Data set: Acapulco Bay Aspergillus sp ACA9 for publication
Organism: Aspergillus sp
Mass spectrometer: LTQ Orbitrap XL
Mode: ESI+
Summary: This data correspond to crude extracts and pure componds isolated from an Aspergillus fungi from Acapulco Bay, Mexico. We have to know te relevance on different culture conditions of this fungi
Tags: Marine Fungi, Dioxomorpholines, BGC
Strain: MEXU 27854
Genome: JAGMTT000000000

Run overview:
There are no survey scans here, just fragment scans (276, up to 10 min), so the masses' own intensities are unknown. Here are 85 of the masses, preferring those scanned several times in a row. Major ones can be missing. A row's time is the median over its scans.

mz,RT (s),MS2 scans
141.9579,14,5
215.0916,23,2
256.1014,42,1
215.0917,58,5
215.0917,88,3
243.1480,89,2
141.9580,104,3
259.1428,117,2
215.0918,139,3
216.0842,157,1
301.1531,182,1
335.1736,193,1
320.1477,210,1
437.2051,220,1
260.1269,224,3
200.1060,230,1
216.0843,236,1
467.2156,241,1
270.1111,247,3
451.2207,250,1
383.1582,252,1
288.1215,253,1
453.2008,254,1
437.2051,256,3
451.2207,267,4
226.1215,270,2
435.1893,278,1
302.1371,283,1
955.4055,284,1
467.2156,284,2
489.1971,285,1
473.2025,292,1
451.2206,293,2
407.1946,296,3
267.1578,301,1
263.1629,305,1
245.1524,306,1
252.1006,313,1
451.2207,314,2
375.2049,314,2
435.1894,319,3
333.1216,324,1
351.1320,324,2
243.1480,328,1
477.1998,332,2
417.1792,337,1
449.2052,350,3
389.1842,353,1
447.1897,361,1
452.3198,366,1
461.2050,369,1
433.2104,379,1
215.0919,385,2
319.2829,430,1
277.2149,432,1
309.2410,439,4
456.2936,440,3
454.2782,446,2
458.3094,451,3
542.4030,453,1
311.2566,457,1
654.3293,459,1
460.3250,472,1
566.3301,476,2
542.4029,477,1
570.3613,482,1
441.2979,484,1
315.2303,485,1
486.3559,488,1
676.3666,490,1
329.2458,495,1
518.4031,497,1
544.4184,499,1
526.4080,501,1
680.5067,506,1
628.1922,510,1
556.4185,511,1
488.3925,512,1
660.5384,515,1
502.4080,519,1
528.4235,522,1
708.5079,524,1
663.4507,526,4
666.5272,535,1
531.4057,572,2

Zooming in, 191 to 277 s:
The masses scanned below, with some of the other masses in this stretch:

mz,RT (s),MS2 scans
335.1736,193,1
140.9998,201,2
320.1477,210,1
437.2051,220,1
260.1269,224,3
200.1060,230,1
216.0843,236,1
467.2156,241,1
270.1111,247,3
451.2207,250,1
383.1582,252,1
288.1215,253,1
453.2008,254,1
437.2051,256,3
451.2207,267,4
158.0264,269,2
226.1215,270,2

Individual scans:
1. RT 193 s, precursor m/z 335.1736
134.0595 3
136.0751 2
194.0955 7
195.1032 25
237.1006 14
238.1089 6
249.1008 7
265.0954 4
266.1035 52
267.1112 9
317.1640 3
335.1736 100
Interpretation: Ion C21H23N2O2+, likely [M+H]+ of C21H22N2O2; structure open. (p = 0.85).
Annotated peaks:
- 335.1736 C21H23N2O2+ precursor
- 317.1640 C21H21N2O+ (loss of H2O)
- 267.1112 C16H15N2O2+ (loss of C5H8)
- 266.1035 C16H14N2O2+•
- 265.0954 C16H13N2O2+ (loss of C5H10)
- 249.1008 C16H13N2O+ (loss of C5H10O)
- 238.1089 C15H14N2O+•
- 237.1006 C15H13N2O+ (loss of C6H10O)
- 195.1032 C14H13N+•
- 194.0955 C14H12N+ (loss of C7H11NO2)
- 136.0751 C8H10NO+ (loss of C13H13NO)
- 134.0595 C8H8NO+

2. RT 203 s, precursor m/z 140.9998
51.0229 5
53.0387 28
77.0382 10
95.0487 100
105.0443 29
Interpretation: Ion formula C6H5O2S+; adduct and structure open. Some main peaks are unassigned, so the spectrum may be mixed.

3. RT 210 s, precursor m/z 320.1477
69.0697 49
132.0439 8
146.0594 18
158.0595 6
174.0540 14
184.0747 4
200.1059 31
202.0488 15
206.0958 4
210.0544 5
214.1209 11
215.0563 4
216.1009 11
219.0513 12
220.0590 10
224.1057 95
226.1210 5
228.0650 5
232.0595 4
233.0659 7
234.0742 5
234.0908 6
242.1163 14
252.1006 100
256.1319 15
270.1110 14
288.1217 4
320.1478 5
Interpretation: Ion C17H22NO5+, likely [M+H]+ of C17H21NO5; structure open. (p = 0.80).
Annotated peaks:
- 320.1478 C17H22NO5+ precursor
- 288.1217 C16H18NO4+ (loss of CH4O)
- 270.1110 C16H16NO3+
- 256.1319 C16H18NO2+ (loss of CH2O2 + H2O)
- 252.1006 C16H14NO2+
- 242.1163 C15H16NO2+ (loss of C2H6O3)
- 234.0908 C16H12NO+
- 234.0742 C12H12NO4+ (loss of C5H10O)
- 226.1210 C15H16NO+ (loss of C2H6O4)
- 224.1057 C15H14NO+
- 220.0590 C11H10NO4+ (loss of C6H12O)
- 219.0513 C11H9NO4+•
- 216.1009 C13H14NO2+ (loss of C4H8O3)
- 214.1209 C14H16NO+ (loss of C3H6O4)
- 206.0958 C15H12N+
- 202.0488 C11H8NO3+ (loss of C6H14O2)
- 200.1059 C13H14NO+ (loss of C4H8O4)
- 184.0747 C12H10NO+ (loss of C5H12O4)
- 174.0540 C10H8NO2+ (loss of C7H14O3)
- 158.0595 C10H8NO+ (loss of C7H14O4)
- 146.0594 C9H8NO+ (loss of C8H14O4)
- 132.0439 C8H6NO+ (loss of C9H16O4)
- 69.0697 C5H9+

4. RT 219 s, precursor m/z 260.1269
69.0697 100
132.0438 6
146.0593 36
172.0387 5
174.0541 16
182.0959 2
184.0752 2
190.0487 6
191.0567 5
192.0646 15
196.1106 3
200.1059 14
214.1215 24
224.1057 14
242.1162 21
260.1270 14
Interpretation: Ion C15H18NO3+, likely [M+H]+ of C15H17NO3; structure open. (p = 0.91).
Annotated peaks:
- 260.1270 C15H18NO3+ precursor
- 242.1162 C15H16NO2+ (loss of H2O)
- 224.1057 C15H14NO+ (loss of 2 H2O)
- 214.1215 C14H16NO+ (loss of CH2O2)
- 200.1059 C13H14NO+ (loss of C2H4O2)
- 192.0646 C10H10NO3+ (loss of C5H8)
- 190.0487 C10H8NO3+ (loss of C5H10)
- 174.0541 C10H8NO2+ (loss of C5H10O)
- 172.0387 C10H6NO2+ (loss of C5H12O)
- 146.0593 C9H8NO+ (loss of C6H10O2)
- 132.0438 C8H6NO+ (loss of C7H12O2)
- 69.0697 C5H9+ (loss of C10H9NO3)
Candidates for C15H17NO3 [M+H]+, with the chance of each:
- CC(C)=CCC1(CC(=O)O)C(=O)Nc2ccccc21 (in silico) (8%)
- C=CC(C)(C)C1(CC(=O)O)C(=O)Nc2ccccc21 (in silico) (3%)
- something else (89%)

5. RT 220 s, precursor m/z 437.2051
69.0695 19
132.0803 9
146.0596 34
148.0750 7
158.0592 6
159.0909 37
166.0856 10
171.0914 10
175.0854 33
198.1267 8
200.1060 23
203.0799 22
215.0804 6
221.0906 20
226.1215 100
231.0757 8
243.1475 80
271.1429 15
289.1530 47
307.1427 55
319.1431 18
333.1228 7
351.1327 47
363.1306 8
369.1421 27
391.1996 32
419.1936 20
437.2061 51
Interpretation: [M+H]+ of C25H28N2O5; a weak lead is 9-deoxy-seco-PF1233 B carboxylic acid, C=CC(C)(C)C1(CC(NC(=O)C(O)Cc2ccccc2)C(=O)O)C(=O)Nc2ccccc21 or something close to it. (p = 0.51).
Annotated peaks:
- 437.2061 C25H29N2O5+ precursor
- 419.1936 C25H27N2O4+ (loss of H2O)
- 391.1996 C24H27N2O3+ (loss of CH2O2)
- 369.1421 C20H21N2O5+ (loss of C5H8)
- 351.1327 C20H19N2O4+ (loss of C5H10O)
- 319.1431 C20H19N2O2+ (loss of C5H10O3)
- 307.1427 C19H19N2O2+ (loss of C6H10O3)
- 289.1530 C16H21N2O3+ (loss of C9H8O2)
- 271.1429 C16H19N2O2+ (loss of C9H10O3)
- 243.1475 C15H19N2O+ (loss of C10H10O4)
- 231.0757 C12H11N2O3+
- 226.1215 C15H16NO+
- 221.0906 C11H13N2O3+
- 215.0804 C12H11N2O2+
- 203.0799 C11H11N2O2+
- 200.1060 C13H14NO+
- 198.1267 C14H16N+
- 175.0854 C10H11N2O+
- 171.0914 C11H11N2+
- 166.0856 C9H12NO2+
- 159.0909 C10H11N2+
- 158.0592 C10H8NO+
- 148.0750 C9H10NO+
- 146.0596 C9H8NO+
- 132.0803 C9H10N+
- 69.0695 C5H9+
Candidates for C25H28N2O5 [M+H]+, with the chance of each:
- 9-deoxy-seco-PF1233 B carboxylic acid, C=CC(C)(C)C1(CC(NC(=O)C(O)Cc2ccccc2)C(=O)O)C(=O)Nc2ccccc21 (37%)
- something else (63%)

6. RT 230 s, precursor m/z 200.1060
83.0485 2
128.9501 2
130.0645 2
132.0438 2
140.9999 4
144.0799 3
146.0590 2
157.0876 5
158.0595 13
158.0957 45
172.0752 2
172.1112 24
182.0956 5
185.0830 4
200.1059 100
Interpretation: Ion formula C13H14NO+; adduct and structure open. (p = 0.98).
Annotated peaks:
- 200.1059 C13H14NO+ precursor
- 182.0956 C13H12N+ (loss of H2O)
- 172.1112 C12H14N+ (loss of CO)
- 172.0752 C11H10NO+ (loss of C2H4)
- 158.0957 C11H12N+ (loss of C2H2O)
- 158.0595 C10H8NO+ (loss of C3H6)
- 157.0876 C11H11N+•
- 144.0799 C10H10N+ (loss of C3H4O)
- 132.0438 C8H6NO+ (loss of C5H8)
- 83.0485 C5H7O+ (loss of C8H7N)
Candidates for C13H15NO2 [M+H-H2O]+, with the chance of each:
- 4-(1H-indol-3-yl)-3-methylbutanoic acid, CC(CC(=O)O)Cc1c[nH]c2ccccc12 (10%)
- 3-hydroxy-3-(3-methylbut-2-enyl)-1H-indol-2-one, CC(C)=CCC1(O)C(=O)Nc2ccccc21 (3%)
- something else (87%)

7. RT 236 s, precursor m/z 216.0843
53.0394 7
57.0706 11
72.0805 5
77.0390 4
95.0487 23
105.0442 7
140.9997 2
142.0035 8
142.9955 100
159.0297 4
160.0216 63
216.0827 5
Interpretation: Precursor loses C4H8 to 160.0216. Fragments with one fitting formula: 105.0442 C6H5N2+, 95.0487 C6H7O+.

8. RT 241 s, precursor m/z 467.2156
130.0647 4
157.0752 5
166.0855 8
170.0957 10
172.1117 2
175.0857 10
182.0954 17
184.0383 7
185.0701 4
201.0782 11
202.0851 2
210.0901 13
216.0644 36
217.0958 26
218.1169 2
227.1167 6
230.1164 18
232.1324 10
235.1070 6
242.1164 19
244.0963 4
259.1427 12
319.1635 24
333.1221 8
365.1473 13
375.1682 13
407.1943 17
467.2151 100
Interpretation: Tentative composition C26H31N2O6+. (p = 0.63).
Annotated peaks:
- 467.2151 C26H31N2O6+ precursor
- 407.1943 C24H27N2O4+ (loss of C2H4O2)
- 375.1682 C23H23N2O3+ (loss of C3H8O3)
- 365.1473 C21H21N2O4+ (loss of C5H10O2)
- 333.1221 C20H17N2O3+ (loss of C6H14O3)
- 319.1635 C17H23N2O4+ (loss of C9H8O2)
- 259.1427 C15H19N2O2+
- 244.0963 C14H14NO3+
- 242.1164 C15H16NO2+
- 235.1070 C12H15N2O3+
- 232.1324 C14H18NO2+
- 230.1164 C14H16NO2+
- 227.1167 C14H15N2O+
- 218.1169 C13H16NO2+
- 217.0958 C12H13N2O2+
- 216.0644 C12H10NO3+
- 210.0901 C14H12NO+
- 202.0851 C12H12NO2+
- 201.0782 C12H11NO2+•
- 185.0701 C11H9N2O+
- 184.0383 C11H6NO2+
- 182.0954 C13H12N+
- 175.0857 C10H11N2O+
- 172.1117 C12H14N+
- 170.0957 C12H12N+
- 166.0855 C9H12NO2+
- 157.0752 C10H9N2+
- 130.0647 C9H8N+
Candidates for C26H30N2O6 [M+H]+, with the chance of each:
- 4-epi-seco-shornephine a methyl ester, C=CC(C)(C)C1(CC(NC(=O)C(O)Cc2ccccc2)C(=O)OC)C(=O)Nc2c(O)cccc21 (14%)
- something else (86%)

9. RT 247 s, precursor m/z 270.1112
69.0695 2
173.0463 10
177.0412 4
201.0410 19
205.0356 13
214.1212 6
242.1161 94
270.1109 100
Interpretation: Tentative composition C16H16NO3+. (p = 0.80).
Annotated peaks:
- 270.1109 C16H16NO3+ precursor
- 242.1161 C15H16NO2+ (loss of CO)
- 214.1212 C14H16NO+ (loss of C2O2)
- 201.0410 C11H7NO3+•
- 173.0463 C10H7NO2+•

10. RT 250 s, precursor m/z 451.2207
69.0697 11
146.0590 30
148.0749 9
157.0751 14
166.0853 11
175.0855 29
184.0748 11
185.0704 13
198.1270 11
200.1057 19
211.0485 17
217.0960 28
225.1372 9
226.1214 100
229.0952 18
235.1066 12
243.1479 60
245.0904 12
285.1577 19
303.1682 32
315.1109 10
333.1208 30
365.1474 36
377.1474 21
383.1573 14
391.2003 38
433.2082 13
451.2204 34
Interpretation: Ion C26H31N2O5+, likely [M+H]+ of C26H30N2O5; structure open. (p = 0.97).
Annotated peaks:
- 451.2204 C26H31N2O5+ precursor
- 391.2003 C24H27N2O3+ (loss of C2H4O2)
- 383.1573 C21H23N2O5+ (loss of C5H8)
- 377.1474 C22H21N2O4+ (loss of C4H10O)
- 365.1474 C21H21N2O4+ (loss of C5H10O)
- 333.1208 C20H17N2O3+ (loss of C6H14O2)
- 303.1682 C17H23N2O3+ (loss of C9H8O2)
- 285.1577 C17H21N2O2+ (loss of C9H10O3)
- 245.0904 C13H13N2O3+
- 243.1479 C15H19N2O+
- 235.1066 C12H15N2O3+
- 229.0952 C13H13N2O2+
- 226.1214 C15H16NO+
- 225.1372 C15H17N2+
- 217.0960 C12H13N2O2+
- 211.0485 C12H7N2O2+
- 200.1057 C13H14NO+
- 198.1270 C14H16N+
- 185.0704 C11H9N2O+
- 184.0748 C12H10NO+
- 175.0855 C10H11N2O+
- 166.0853 C9H12NO2+
- 157.0751 C10H9N2+
- 148.0749 C9H10NO+
- 146.0590 C9H8NO+
- 69.0697 C5H9+

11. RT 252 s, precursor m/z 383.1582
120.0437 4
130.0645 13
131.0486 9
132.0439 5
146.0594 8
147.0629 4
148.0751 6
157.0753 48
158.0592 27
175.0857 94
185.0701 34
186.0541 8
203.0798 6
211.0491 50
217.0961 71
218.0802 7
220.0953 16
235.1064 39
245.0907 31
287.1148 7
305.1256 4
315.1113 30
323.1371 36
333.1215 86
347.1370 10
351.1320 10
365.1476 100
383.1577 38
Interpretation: Ion C21H23N2O5+, likely [M+H]+ of C21H22N2O5; structure open. (p = 0.81).
Annotated peaks:
- 383.1577 C21H23N2O5+ precursor
- 365.1476 C21H21N2O4+ (loss of H2O)
- 351.1320 C20H19N2O4+ (loss of CH4O)
- 347.1370 C21H19N2O3+ (loss of 2 H2O)
- 333.1215 C20H17N2O3+
- 323.1371 C19H19N2O3+ (loss of C2H4O2)
- 315.1113 C20H15N2O2+
- 245.0907 C13H13N2O3+ (loss of C8H10O2)
- 235.1064 C12H15N2O3+ (loss of C9H8O2)
- 220.0953 C12H14NO3+ (loss of C9H9NO2)
- 218.0802 C12H12NO3+ (loss of C9H11NO2)
- 217.0961 C12H13N2O2+ (loss of C9H10O3)
- 211.0491 C12H7N2O2+ (loss of C9H16O3)
- 203.0798 C11H11N2O2+ (loss of C10H12O3)
- 186.0541 C11H8NO2+ (loss of C10H15NO3)
- 185.0701 C11H9N2O+ (loss of C10H14O4)
- 175.0857 C10H11N2O+
- 158.0592 C10H8NO+
- 157.0753 C10H9N2+
- 148.0751 C9H10NO+
- 146.0594 C9H8NO+
- 132.0439 C8H6NO+
- 131.0486 C9H7O+
- 130.0645 C9H8N+
- 120.0437 C7H6NO+

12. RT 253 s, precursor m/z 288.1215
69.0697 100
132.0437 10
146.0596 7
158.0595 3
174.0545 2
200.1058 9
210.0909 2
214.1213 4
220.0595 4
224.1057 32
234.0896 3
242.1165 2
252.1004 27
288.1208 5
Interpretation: Tentative composition C16H18NO4+. (p = 0.85).
Annotated peaks:
- 288.1208 C16H18NO4+ precursor
- 252.1004 C16H14NO2+ (loss of 2 H2O)
- 224.1057 C15H14NO+ (loss of CH2O2 + H2O)
- 220.0595 C11H10NO4+ (loss of C5H8)
- 200.1058 C13H14NO+ (loss of C3H4O3)
- 146.0596 C9H8NO+ (loss of C7H10O3)
- 132.0437 C8H6NO+ (loss of C8H12O3)
- 69.0697 C5H9+

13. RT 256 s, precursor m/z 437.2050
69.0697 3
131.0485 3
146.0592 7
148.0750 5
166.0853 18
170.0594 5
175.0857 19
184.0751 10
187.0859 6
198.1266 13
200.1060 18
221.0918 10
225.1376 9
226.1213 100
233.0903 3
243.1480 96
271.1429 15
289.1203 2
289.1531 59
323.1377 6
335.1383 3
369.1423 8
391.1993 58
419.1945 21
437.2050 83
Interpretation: [M+H]+ of C25H28N2O5; a weak lead is 9-deoxy-seco-PF1233 B carboxylic acid, C=CC(C)(C)C1(CC(NC(=O)C(O)Cc2ccccc2)C(=O)O)C(=O)Nc2ccccc21 or something close to it. (p = 0.51). Likely class: Carboxylic acids and derivatives.
Annotated peaks:
- 437.2050 C25H29N2O5+ precursor
- 419.1945 C25H27N2O4+ (loss of H2O)
- 391.1993 C24H27N2O3+ (loss of CH2O2)
- 369.1423 C20H21N2O5+ (loss of C5H8)
- 323.1377 C19H19N2O3+ (loss of C6H10O2)
- 289.1531 C16H21N2O3+ (loss of C9H8O2)
- 271.1429 C16H19N2O2+ (loss of C9H10O3)
- 243.1480 C15H19N2O+ (loss of C10H10O4)
- 226.1213 C15H16NO+
- 225.1376 C15H17N2+
- 221.0918 C11H13N2O3+
- 200.1060 C13H14NO+
- 198.1266 C14H16N+
- 187.0859 C11H11N2O+
- 184.0751 C12H10NO+
- 175.0857 C10H11N2O+
- 170.0594 C11H8NO+
- 166.0853 C9H12NO2+
- 148.0750 C9H10NO+
- 146.0592 C9H8NO+
Candidates for C25H28N2O5 [M+H]+, with the chance of each:
- 9-deoxy-seco-PF1233 B carboxylic acid, C=CC(C)(C)C1(CC(NC(=O)C(O)Cc2ccccc2)C(=O)O)C(=O)Nc2ccccc21 (37%)
- something else (63%)

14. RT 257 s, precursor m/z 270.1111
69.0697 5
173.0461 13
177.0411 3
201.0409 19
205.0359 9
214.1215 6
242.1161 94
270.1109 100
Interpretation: Tentative composition C16H16NO3+. (p = 0.80).
Annotated peaks:
- 270.1109 C16H16NO3+ precursor
- 242.1161 C15H16NO2+ (loss of CO)
- 214.1215 C14H16NO+ (loss of C2O2)
- 201.0409 C11H7NO3+•
- 173.0461 C10H7NO2+•
- 69.0697 C5H9+

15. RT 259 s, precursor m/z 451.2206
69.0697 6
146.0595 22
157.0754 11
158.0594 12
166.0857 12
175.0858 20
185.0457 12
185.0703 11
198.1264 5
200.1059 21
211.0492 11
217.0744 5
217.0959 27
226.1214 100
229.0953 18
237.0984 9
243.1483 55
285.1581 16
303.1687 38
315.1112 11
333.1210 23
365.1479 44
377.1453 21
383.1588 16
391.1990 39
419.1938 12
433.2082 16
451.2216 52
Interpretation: Ion C26H31N2O5+, likely [M+H]+ of C26H30N2O5; structure open. (p = 0.97).
Annotated peaks:
- 451.2216 C26H31N2O5+ precursor
- 419.1938 C25H27N2O4+ (loss of CH4O)
- 391.1990 C24H27N2O3+ (loss of C2H4O2)
- 383.1588 C21H23N2O5+ (loss of C5H8)
- 365.1479 C21H21N2O4+ (loss of C5H10O)
- 333.1210 C20H17N2O3+ (loss of C6H14O2)
- 303.1687 C17H23N2O3+ (loss of C9H8O2)
- 285.1581 C17H21N2O2+ (loss of C9H10O3)
- 243.1483 C15H19N2O+
- 229.0953 C13H13N2O2+
- 226.1214 C15H16NO+
- 217.0959 C12H13N2O2+
- 217.0744 C15H9N2+
- 211.0492 C12H7N2O2+
- 200.1059 C13H14NO+
- 198.1264 C14H16N+
- 185.0703 C11H9N2O+
- 185.0457 C11H7NO2+•
- 175.0858 C10H11N2O+
- 166.0857 C9H12NO2+
- 158.0594 C10H8NO+
- 157.0754 C10H9N2+
- 146.0595 C9H8NO+
- 69.0697 C5H9+

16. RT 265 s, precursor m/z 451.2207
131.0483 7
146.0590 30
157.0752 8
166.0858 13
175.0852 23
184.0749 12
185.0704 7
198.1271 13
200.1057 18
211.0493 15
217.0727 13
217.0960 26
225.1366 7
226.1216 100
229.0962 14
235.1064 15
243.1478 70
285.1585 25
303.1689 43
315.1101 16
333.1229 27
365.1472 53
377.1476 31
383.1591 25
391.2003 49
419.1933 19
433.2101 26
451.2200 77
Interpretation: Ion C26H31N2O5+, likely [M+H]+ of C26H30N2O5; structure open. (p = 0.97). Likely class: Carboxylic acids and derivatives.
Annotated peaks:
- 451.2200 C26H31N2O5+ precursor
- 433.2101 C26H29N2O4+ (loss of H2O)
- 419.1933 C25H27N2O4+ (loss of CH4O)
- 391.2003 C24H27N2O3+ (loss of C2H4O2)
- 383.1591 C21H23N2O5+ (loss of C5H8)
- 377.1476 C22H21N2O4+ (loss of C4H10O)
- 365.1472 C21H21N2O4+ (loss of C5H10O)
- 303.1689 C17H23N2O3+ (loss of C9H8O2)
- 285.1585 C17H21N2O2+ (loss of C9H10O3)
- 243.1478 C15H19N2O+
- 235.1064 C12H15N2O3+
- 229.0962 C13H13N2O2+
- 226.1216 C15H16NO+
- 225.1366 C15H17N2+
- 217.0960 C12H13N2O2+
- 217.0727 C12H11NO3+•
- 211.0493 C12H7N2O2+
- 200.1057 C13H14NO+
- 198.1271 C14H16N+
- 185.0704 C11H9N2O+
- 184.0749 C12H10NO+
- 175.0852 C10H11N2O+
- 166.0858 C9H12NO2+
- 157.0752 C10H9N2+
- 146.0590 C9H8NO+
- 131.0483 C9H7O+

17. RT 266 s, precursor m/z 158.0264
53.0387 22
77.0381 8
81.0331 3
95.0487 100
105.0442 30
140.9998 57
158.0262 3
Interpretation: [M+H]+, C6H7NO2S, N=S(=O)(O)c1ccccc1, Benzenesulfonamide [level 2].
Annotated peaks:
- 158.0262 C6H8NO2S+ precursor
- 140.9998 C6H5O2S+ (loss of NH3)
- 95.0487 C6H7O+ (loss of HNOS)
- 81.0331 C5H5O+ (loss of CH3NOS)
- 77.0381 C6H5+ phenyl
- 53.0387 C4H5+ (loss of C2H3NO2S)

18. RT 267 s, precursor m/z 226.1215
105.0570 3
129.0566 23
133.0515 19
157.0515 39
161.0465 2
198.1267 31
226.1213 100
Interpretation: Tentative composition C15H16NO+. (p = 0.90).
Annotated peaks:
- 226.1213 C15H16NO+ precursor
- 198.1267 C14H16N+ (loss of CO)
- 157.0515 C10H7NO+•
- 133.0515 C8H7NO+•
- 129.0566 C9H7N+•

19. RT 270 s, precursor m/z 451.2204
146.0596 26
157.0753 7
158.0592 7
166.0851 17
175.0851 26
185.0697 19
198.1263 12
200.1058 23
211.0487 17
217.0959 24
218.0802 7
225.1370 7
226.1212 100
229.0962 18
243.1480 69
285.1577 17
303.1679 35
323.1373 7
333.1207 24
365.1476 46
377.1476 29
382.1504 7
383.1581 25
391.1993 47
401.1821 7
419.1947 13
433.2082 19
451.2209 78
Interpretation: Ion C26H31N2O5+, likely [M+H]+ of C26H30N2O5; structure open. (p = 0.97).
Annotated peaks:
- 451.2209 C26H31N2O5+ precursor
- 419.1947 C25H27N2O4+ (loss of CH4O)
- 391.1993 C24H27N2O3+ (loss of C2H4O2)
- 383.1581 C21H23N2O5+ (loss of C5H8)
- 377.1476 C22H21N2O4+ (loss of C4H10O)
- 365.1476 C21H21N2O4+ (loss of C5H10O)
- 333.1207 C20H17N2O3+ (loss of C6H14O2)
- 323.1373 C19H19N2O3+ (loss of C7H12O2)
- 303.1679 C17H23N2O3+ (loss of C9H8O2)
- 285.1577 C17H21N2O2+ (loss of C9H10O3)
- 243.1480 C15H19N2O+
- 229.0962 C13H13N2O2+
- 226.1212 C15H16NO+
- 225.1370 C15H17N2+
- 218.0802 C12H12NO3+
- 217.0959 C12H13N2O2+
- 211.0487 C12H7N2O2+
- 200.1058 C13H14NO+
- 198.1263 C14H16N+
- 185.0697 C11H9N2O+
- 175.0851 C10H11N2O+
- 166.0851 C9H12NO2+
- 158.0592 C10H8NO+
- 157.0753 C10H9N2+
- 146.0596 C9H8NO+

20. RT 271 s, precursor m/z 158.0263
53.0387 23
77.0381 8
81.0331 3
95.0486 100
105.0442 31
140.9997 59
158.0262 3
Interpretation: [M+H]+, C6H7NO2S, N=S(=O)(O)c1ccccc1, Benzenesulfonamide [level 2].
Annotated peaks:
- 158.0262 C6H8NO2S+ precursor
- 140.9997 C6H5O2S+ (loss of NH3)
- 95.0486 C6H7O+ (loss of HNOS)
- 81.0331 C5H5O+ (loss of CH3NOS)
- 77.0381 C6H5+ phenyl
- 53.0387 C4H5+ (loss of C2H3NO2S)

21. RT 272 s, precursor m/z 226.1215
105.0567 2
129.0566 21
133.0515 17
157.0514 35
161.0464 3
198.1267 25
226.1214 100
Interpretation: Tentative composition C15H16NO+. (p = 0.90).
Annotated peaks:
- 226.1214 C15H16NO+ precursor
- 198.1267 C14H16N+ (loss of CO)
- 157.0514 C10H7NO+•
- 133.0515 C8H7NO+•
- 129.0566 C9H7N+•

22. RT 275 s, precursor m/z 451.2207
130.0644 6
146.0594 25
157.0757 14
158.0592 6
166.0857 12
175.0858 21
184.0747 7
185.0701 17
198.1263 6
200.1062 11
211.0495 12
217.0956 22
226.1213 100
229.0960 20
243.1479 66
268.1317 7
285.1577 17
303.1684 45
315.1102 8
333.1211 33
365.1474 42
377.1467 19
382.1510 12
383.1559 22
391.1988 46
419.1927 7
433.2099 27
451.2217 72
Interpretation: Ion C26H31N2O5+, likely [M+H]+ of C26H30N2O5; structure open. (p = 0.97).
Annotated peaks:
- 451.2217 C26H31N2O5+ precursor
- 433.2099 C26H29N2O4+ (loss of H2O)
- 391.1988 C24H27N2O3+ (loss of C2H4O2)
- 382.1510 C21H22N2O5+•
- 377.1467 C22H21N2O4+ (loss of C4H10O)
- 365.1474 C21H21N2O4+ (loss of C5H10O)
- 333.1211 C20H17N2O3+ (loss of C6H14O2)
- 303.1684 C17H23N2O3+ (loss of C9H8O2)
- 285.1577 C17H21N2O2+ (loss of C9H10O3)
- 268.1317 C17H18NO2+ (loss of C9H13NO3)
- 243.1479 C15H19N2O+
- 229.0960 C13H13N2O2+
- 226.1213 C15H16NO+
- 217.0956 C12H13N2O2+
- 211.0495 C12H7N2O2+
- 200.1062 C13H14NO+
- 198.1263 C14H16N+
- 185.0701 C11H9N2O+
- 184.0747 C12H10NO+
- 175.0858 C10H11N2O+
- 166.0857 C9H12NO2+
- 158.0592 C10H8NO+
- 157.0757 C10H9N2+
- 146.0594 C9H8NO+
- 130.0644 C9H8N+

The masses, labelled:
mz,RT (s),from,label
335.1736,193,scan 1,probably C21H22N2O2 [M+H]+
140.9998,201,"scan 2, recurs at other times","probably C6H5O2S+ (the spectrum may be mixed) (perhaps background, or a peak's tail)"
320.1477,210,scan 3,probably C17H21NO5 [M+H]+
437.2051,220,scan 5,"tentatively 9-deoxy-seco-PF1233 B carboxylic acid or an isomer, C25H28N2O5 [M+H]+"
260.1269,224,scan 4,probably C15H17NO3 [M+H]+
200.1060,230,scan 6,C13H14NO+
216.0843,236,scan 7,unlabelled
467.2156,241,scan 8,tentatively C26H31N2O6+
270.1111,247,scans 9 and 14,tentatively C16H16NO3+
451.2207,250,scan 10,probably C26H30N2O5 [M+H]+
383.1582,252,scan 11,probably C21H22N2O5 [M+H]+
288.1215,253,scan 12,tentatively C16H18NO4+
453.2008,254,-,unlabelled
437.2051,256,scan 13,"tentatively 9-deoxy-seco-PF1233 B carboxylic acid or an isomer, C25H28N2O5 [M+H]+"
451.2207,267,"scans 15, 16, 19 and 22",probably C26H30N2O5 [M+H]+
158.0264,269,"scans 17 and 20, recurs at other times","putatively Benzenesulfonamide, C6H7NO2S [M+H]+ (perhaps background, or a peak's tail)"
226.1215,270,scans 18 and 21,tentatively C15H16NO+